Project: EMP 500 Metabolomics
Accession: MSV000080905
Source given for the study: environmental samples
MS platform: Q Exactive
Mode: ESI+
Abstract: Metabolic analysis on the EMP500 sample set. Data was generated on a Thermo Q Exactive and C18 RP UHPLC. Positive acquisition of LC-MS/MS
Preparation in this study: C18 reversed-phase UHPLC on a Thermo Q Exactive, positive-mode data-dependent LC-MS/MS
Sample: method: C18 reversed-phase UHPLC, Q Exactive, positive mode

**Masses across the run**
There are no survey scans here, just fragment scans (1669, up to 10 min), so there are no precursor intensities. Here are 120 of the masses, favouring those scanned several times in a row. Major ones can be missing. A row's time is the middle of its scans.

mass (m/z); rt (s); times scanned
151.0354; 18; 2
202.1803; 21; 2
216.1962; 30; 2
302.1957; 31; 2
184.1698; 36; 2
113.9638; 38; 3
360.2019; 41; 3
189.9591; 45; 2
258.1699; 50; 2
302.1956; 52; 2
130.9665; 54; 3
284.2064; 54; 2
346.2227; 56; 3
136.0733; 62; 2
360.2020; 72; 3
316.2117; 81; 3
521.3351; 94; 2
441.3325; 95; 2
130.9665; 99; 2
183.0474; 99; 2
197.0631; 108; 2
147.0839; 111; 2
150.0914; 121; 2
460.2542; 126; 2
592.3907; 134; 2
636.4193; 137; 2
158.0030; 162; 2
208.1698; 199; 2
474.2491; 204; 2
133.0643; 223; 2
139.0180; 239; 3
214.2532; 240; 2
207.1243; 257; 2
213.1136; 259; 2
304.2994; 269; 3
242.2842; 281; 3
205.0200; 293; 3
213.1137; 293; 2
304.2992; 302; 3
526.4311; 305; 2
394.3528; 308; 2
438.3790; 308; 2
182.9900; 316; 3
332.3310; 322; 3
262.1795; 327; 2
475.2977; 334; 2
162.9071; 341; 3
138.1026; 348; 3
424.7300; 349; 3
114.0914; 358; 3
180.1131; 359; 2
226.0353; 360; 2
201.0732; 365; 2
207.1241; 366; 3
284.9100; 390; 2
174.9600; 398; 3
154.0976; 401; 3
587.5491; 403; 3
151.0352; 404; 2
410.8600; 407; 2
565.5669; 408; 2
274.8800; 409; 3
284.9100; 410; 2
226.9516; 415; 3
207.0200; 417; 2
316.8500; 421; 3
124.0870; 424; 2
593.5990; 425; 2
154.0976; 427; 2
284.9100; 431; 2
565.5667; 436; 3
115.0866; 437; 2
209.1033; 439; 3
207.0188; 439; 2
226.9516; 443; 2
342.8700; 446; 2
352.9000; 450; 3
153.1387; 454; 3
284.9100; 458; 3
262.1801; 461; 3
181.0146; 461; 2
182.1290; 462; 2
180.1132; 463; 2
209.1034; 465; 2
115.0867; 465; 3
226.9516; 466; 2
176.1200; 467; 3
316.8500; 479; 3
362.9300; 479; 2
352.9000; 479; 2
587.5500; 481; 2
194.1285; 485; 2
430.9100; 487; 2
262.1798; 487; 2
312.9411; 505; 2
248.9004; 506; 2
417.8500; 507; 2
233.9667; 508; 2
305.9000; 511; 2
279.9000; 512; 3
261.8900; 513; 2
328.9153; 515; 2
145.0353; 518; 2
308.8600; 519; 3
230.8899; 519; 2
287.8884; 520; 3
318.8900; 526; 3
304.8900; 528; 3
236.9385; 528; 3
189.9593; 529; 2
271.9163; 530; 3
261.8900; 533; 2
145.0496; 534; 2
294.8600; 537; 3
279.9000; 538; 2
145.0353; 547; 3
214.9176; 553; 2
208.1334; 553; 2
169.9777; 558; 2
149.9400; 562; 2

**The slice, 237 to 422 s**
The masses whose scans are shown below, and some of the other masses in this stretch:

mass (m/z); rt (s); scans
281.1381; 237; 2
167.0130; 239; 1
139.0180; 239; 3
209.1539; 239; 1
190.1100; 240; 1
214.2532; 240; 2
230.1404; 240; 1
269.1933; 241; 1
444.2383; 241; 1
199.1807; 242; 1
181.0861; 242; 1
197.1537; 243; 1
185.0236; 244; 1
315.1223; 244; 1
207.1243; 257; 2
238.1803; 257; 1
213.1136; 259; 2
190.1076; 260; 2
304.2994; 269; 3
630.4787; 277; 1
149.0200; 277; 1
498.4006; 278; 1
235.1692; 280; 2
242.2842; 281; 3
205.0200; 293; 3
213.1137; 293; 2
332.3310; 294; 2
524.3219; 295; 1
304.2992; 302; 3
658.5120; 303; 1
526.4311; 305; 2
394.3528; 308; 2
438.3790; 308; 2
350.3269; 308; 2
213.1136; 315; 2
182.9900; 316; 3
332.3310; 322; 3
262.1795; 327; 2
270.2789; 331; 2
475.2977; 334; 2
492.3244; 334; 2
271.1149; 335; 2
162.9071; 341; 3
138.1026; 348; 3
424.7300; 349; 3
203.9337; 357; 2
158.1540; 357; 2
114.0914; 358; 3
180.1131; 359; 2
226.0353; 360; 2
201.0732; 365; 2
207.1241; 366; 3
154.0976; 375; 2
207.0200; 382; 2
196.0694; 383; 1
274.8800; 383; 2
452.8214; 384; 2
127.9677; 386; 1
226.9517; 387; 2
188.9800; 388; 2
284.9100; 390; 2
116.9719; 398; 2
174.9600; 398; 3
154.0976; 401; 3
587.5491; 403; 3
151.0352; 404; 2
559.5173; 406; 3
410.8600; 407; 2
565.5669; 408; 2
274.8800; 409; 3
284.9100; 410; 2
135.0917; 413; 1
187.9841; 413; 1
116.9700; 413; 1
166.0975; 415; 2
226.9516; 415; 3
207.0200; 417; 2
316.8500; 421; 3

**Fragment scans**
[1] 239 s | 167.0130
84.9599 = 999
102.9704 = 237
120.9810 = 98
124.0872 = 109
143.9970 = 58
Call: Reads as calcium adduct ion (CaC5H7N2O2+).

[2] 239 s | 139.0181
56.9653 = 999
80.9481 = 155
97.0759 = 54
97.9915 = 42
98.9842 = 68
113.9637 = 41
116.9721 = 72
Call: Likely inorganic or metal-containing ion.

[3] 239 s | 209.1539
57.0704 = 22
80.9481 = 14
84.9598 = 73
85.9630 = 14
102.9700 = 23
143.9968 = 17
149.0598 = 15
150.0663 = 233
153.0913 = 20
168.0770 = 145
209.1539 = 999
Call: Ion formula C13H21O2+; adduct and structure open. This scan alone may not settle the call.

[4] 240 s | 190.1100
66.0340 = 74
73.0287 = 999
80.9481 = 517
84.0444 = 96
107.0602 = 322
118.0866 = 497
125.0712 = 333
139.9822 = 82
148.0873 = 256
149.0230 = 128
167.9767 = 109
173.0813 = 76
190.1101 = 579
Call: Low-mass fragments fit 125.0712 C6H9N2O+, 107.0602 C6H7N2+. No formula scored well. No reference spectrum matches.

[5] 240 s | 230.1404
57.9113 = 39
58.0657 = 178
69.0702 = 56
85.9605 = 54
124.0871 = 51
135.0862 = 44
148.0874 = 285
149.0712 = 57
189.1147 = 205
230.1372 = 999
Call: Formula candidates: C12H16N5+, score 0.72. Assuming C12H16N5+: fragment formulas: 189.1147 C10H13N4+, 148.0874 C8H10N3+, 124.0871 C6H10N3+, 69.0702 C5H9+, 58.0657 C3H8N+. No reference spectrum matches.

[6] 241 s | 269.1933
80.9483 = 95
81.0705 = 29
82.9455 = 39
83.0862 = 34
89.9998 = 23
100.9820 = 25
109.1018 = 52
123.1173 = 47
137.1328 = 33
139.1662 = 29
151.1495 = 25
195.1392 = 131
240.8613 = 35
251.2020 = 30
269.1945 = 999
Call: Low-mass fragments fit 137.1328 C10H17+, 123.1173 C9H15+, 109.1018 C8H13+, 83.0862 C6H11+, 81.0705 C6H9+. No formula scored well. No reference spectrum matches.

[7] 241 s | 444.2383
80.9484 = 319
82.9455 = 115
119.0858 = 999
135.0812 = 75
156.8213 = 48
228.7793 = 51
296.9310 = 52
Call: Low-mass fragments fit 135.0812 C9H11O+, 119.0858 C9H11+. No formula scored well. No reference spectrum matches.

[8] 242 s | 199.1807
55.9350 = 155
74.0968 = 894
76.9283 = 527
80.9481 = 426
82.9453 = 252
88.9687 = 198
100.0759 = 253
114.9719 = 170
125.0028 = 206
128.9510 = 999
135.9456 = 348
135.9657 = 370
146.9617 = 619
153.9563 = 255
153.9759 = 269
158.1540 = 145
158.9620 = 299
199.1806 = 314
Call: Tentative composition C11H23N2O+. Much of the strong signal is not assigned to this ion.

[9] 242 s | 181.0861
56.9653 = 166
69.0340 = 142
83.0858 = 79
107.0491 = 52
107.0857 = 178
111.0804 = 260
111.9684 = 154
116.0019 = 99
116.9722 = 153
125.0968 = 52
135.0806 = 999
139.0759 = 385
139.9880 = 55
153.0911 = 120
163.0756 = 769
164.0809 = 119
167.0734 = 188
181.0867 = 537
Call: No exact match. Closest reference: 3,4-dihydroxyphenylglycol, OCC(O)c1ccc(O)c(O)c1 ([M+H-H2O]+ 153.0546), shifted by +28.0313 (+C2H4). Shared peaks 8, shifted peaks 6. That gives C10H13O3+. The scaffold is a hypothesis.
Peak assignments: 107.0491 C7H7O+ (C3H6O2 lost) | 107.0857 C8H11+ (C2H2O3 lost) | 111.0804 C7H11O+ (C3H2O2 lost) | 125.0968 C8H13O+ (C2O2 lost) | 135.0806 C9H11O+ (CH2O2 lost) | 139.0759 C8H11O2+ (C2H2O lost) | 153.0911 C9H13O2+ (CO lost) | 163.0756 C10H11O2+ (H2O lost) | 181.0867 precursor

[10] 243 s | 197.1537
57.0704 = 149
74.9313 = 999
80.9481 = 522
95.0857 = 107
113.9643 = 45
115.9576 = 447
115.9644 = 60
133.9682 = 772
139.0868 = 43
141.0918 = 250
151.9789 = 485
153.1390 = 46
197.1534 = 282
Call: Ion C12H21O2+, likely [M+H]+ of C12H20O2; structure open. Much of the strong signal is not assigned to this ion.

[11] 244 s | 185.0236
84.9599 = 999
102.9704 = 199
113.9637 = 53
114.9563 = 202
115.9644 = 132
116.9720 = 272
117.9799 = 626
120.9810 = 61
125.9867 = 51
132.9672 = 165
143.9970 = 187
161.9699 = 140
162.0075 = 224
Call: Likely inorganic or metal-containing ion.

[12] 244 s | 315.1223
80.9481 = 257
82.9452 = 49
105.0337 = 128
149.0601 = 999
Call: [M+H]+ of C18H18O5; best candidate, uncertain: Diethylene glycol dibenzoate, O=C(OCCOCCOC(=O)c1ccccc1)c1ccccc1.
Chance of each structure for C18H18O5 [M+H]+: Diethylene glycol dibenzoate, O=C(OCCOCCOC(=O)c1ccccc1)c1ccccc1 50% | not listed 50%
Peak assignments: 105.0337 C7H5O+ | 149.0601 C9H9O2+

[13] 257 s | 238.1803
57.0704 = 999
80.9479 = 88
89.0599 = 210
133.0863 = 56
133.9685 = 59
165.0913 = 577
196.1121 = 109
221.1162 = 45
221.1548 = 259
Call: Ion formula C14H24NO2+; adduct and structure open.
Peak assignments: 57.0704 C4H9+ | 165.0913 C10H13O2+ (C4H11N lost) | 221.1548 C14H21O2+ (NH3 lost)

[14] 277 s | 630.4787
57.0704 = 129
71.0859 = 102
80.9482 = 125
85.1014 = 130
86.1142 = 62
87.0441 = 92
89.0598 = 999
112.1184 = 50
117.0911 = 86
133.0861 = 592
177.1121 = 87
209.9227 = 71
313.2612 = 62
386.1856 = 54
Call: [M+NH4]+ of C31H64O11; a weak lead is CCCCCCCCCCCOCCOCCOCCOCCOCCOCCOCCOCCOCCOCCO or something close to it.
Peak assignments: 57.0704 C4H9+ | 71.0859 C5H11+ | 85.1014 C6H13+ | 87.0441 C4H7O2+ | 89.0598 C4H9O2+ | 117.0911 C6H13O2+ | 133.0861 C6H13O3+ | 177.1121 C8H17O4+

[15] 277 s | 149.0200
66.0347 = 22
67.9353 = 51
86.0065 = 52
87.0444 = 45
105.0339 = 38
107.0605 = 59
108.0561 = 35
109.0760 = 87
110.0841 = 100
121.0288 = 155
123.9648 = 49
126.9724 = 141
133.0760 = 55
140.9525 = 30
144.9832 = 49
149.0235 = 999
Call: No formula scored well. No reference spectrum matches.

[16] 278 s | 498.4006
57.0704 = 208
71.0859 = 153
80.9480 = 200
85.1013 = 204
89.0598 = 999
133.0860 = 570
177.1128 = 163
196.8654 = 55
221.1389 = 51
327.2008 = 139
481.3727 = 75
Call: [M+NH4]+ of C25H52O8; a weak lead is CCCCCCCCCCCOCCOCCOCCOCCOCCOCCOCCO or something close to it.
Peak assignments: 57.0704 C4H9+ | 71.0859 C5H11+ | 85.1013 C6H13+ | 89.0598 C4H9O2+ | 133.0860 C6H13O3+ | 177.1128 C8H17O4+ | 221.1389 C10H21O5+ | 327.2008 C14H31O8+ | 481.3727 C25H53O8+ (NH3 lost)

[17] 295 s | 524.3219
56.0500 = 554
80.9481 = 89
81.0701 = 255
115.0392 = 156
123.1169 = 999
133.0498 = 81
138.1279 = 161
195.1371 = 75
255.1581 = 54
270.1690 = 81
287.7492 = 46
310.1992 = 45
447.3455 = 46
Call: Tentative composition C28H46NO8+.
Peak assignments: 56.0500 C3H6N+ | 81.0701 C6H9+ | 115.0392 C5H7O3+ | 123.1169 C9H15+ | 133.0498 C5H9O4+ | 138.1279 C9H16N+ | 270.1690 C14H24NO4+

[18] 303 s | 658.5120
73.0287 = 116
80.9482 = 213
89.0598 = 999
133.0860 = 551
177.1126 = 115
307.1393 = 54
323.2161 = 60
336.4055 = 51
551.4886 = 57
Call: Ion C33H72NO11+, likely [M+NH4]+ of C33H68O11; structure open. Likely class: Organooxygen compounds.
Peak assignments: 73.0287 C3H5O2+ | 89.0598 C4H9O2+ | 133.0860 C6H13O3+ | 177.1126 C8H17O4+ | 307.1393 C13H23O8+

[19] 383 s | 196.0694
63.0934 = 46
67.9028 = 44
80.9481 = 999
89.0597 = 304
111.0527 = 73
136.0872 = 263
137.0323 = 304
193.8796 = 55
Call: Low-mass fragments fit 89.0597 C4H9O2+. No formula scored well. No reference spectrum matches.

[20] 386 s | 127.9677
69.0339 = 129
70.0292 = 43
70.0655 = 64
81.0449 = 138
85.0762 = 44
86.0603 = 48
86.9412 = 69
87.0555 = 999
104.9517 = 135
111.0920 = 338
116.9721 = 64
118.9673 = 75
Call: No formula scored well. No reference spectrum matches.

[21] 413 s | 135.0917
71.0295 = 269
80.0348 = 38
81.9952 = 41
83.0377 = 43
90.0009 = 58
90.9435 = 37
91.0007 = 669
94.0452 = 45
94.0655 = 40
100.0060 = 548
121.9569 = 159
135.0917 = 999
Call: Tentative composition C8H11N2+. Possibly formed in the source.

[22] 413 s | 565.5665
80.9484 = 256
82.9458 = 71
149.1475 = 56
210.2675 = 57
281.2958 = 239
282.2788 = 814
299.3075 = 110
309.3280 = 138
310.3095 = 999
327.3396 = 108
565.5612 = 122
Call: Likely N-[2-(hexadecanoylamino)ethyl]octadecanamide, CCCCCCCCCCCCCCCCCC(=O)NCCNC(=O)CCCCCCCCCCCCCCC or a close isomer (C36H72N2O2, [M+H]+).
Peak assignments: 281.2958 C18H37N2+ | 282.2788 C18H36NO+ | 299.3075 C18H39N2O+ | 309.3280 C20H41N2+ | 310.3095 C20H40NO+ | 565.5612 precursor

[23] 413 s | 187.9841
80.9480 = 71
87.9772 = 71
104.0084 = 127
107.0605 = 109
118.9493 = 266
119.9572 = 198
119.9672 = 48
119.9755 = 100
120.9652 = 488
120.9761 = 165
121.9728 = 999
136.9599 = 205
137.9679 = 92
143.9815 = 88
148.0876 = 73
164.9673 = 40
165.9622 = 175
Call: Likely inorganic or metal-containing ion.

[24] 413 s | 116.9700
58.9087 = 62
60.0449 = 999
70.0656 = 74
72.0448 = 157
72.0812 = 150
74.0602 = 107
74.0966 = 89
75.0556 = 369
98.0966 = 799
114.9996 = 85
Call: No formula scored well. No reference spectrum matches.

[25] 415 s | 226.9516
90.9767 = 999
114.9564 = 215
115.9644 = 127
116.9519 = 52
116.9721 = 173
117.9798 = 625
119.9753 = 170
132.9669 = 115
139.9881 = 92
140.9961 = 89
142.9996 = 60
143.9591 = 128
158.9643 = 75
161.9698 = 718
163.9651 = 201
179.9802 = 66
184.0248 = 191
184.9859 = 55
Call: Likely salt cluster ion.

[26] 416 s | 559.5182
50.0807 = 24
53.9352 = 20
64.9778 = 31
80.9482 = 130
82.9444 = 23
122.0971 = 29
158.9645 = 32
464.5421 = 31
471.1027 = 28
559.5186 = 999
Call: Ion formula C34H68N2NaO2+; adduct and structure open. This ion alone may not settle the call.

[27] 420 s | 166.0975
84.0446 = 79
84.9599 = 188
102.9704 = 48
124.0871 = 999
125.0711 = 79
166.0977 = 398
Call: Ion C8H12N3O+, likely [M+H]+ of C8H11N3O; structure open.
Chance of each structure for C8H11N3O [M+H]+: N-(2,4-diaminophenyl)acetamide, CC(=O)Nc1ccc(N)cc1N 8% | CC(=O)Nc1cnc(C)nc1C (in silico) 5% | N-(2,5-dimethylpyrimidin-4-yl)acetamide, CC(=O)Nc1nc(C)ncc1C (in silico) 3% | not listed 84%
Peak assignments: 84.0446 C4H6NO+ (C4H6N2 lost) | 124.0871 C6H10N3+ (C2H2O lost) | 125.0711 C6H9N2O+ (C2H3N lost) | 166.0977 precursor

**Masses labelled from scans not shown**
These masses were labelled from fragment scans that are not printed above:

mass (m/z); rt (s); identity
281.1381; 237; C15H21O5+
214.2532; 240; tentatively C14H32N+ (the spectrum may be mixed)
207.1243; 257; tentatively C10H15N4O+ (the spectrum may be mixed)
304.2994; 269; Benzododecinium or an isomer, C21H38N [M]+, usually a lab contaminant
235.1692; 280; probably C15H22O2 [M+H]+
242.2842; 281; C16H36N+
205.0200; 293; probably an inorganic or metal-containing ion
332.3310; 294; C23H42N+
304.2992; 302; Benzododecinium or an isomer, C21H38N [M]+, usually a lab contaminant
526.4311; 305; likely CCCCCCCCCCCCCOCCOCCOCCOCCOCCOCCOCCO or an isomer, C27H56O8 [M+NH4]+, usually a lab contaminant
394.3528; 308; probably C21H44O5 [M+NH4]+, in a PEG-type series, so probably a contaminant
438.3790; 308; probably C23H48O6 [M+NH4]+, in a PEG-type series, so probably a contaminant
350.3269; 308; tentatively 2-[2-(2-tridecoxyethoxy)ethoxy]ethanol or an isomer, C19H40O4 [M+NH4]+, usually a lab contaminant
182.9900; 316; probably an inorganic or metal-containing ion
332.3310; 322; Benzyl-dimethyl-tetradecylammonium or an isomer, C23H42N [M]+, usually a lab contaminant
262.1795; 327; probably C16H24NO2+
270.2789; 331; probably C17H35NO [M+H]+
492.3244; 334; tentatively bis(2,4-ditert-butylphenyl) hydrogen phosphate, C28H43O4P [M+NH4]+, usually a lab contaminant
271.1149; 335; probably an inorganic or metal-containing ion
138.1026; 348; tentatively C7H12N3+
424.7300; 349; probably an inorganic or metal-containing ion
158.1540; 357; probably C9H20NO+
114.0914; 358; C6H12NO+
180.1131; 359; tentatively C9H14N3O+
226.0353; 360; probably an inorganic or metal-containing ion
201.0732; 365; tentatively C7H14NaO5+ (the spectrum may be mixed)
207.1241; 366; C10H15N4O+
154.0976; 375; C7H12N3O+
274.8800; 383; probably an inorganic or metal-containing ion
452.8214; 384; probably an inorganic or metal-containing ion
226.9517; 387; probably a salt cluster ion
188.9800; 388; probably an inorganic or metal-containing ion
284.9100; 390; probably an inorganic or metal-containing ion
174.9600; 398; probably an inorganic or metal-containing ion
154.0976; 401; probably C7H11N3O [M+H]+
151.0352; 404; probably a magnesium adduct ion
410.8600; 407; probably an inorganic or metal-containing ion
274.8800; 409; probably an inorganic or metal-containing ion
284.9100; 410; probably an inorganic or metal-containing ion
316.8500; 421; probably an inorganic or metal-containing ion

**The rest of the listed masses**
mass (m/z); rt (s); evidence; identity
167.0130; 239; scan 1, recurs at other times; probably a calcium adduct ion (perhaps background, or a peak's tail)
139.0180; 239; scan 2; probably an inorganic or metal-containing ion
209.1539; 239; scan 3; probably C13H21O2+
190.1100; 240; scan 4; not assigned
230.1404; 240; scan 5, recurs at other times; not assigned (perhaps background, or a peak's tail)
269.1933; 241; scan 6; not assigned
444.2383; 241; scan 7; not assigned
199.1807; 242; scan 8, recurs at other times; tentatively C11H23N2O+ (the spectrum may be mixed) (perhaps background, or a peak's tail)
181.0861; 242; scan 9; C10H13O3+
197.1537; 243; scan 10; probably C12H20O2 [M+H]+ (the spectrum may be mixed)
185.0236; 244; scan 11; probably an inorganic or metal-containing ion
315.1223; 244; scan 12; tentatively Diethylene glycol dibenzoate, C18H18O5 [M+H]+, usually a lab contaminant
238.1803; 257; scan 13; C14H24NO2+
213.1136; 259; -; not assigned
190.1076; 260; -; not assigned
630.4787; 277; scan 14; tentatively CCCCCCCCCCCOCCOCCOCCOCCOCCOCCOCCOCCOCCOCCO or an isomer, C31H64O11 [M+NH4]+, usually a lab contaminant
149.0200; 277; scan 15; not assigned
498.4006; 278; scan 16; tentatively CCCCCCCCCCCOCCOCCOCCOCCOCCOCCOCCO or an isomer, C25H52O8 [M+NH4]+, usually a lab contaminant
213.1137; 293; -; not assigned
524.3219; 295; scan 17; tentatively C28H46NO8+
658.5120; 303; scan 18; probably C33H68O11 [M+NH4]+
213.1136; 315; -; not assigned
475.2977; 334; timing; probably [M+H]+ of the molecule that gives 492.3244 (C28H43O4P), usually a lab contaminant
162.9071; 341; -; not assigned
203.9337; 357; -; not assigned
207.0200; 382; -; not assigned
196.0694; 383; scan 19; not assigned
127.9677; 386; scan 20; not assigned
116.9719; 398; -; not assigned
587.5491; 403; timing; probably [M+Na]+ of the molecule that gives 565.5669 (likely N-[2-(hexadecanoylamino)ethyl]octadecanamide or an isomer), usually a lab contaminant
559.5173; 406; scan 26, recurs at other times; probably C34H68N2NaO2+ (perhaps background, or a peak's tail)
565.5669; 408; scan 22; likely N-[2-(hexadecanoylamino)ethyl]octadecanamide or an isomer, C36H72N2O2 [M+H]+, usually a lab contaminant
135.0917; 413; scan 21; tentatively C8H11N2+
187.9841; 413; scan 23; probably an inorganic or metal-containing ion
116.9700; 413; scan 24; not assigned
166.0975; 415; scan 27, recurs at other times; probably C8H11N3O [M+H]+ (perhaps background, or a peak's tail)
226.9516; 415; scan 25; probably a salt cluster ion
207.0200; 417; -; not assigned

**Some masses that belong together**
- At 334 s, 2 masses probably come from one molecule, tentatively bis(2,4-ditert-butylphenyl) hydrogen phosphate (C28H43O4P), usually a lab contaminant: 492.3244 [M+NH4]+ and 475.2977 [M+H]+.
- At 408 s, 2 masses probably come from one molecule, likely N-[2-(hexadecanoylamino)ethyl]octadecanamide or an isomer (C36H72N2O2), usually a lab contaminant: 565.5669 [M+H]+ and 587.5491 [M+Na]+.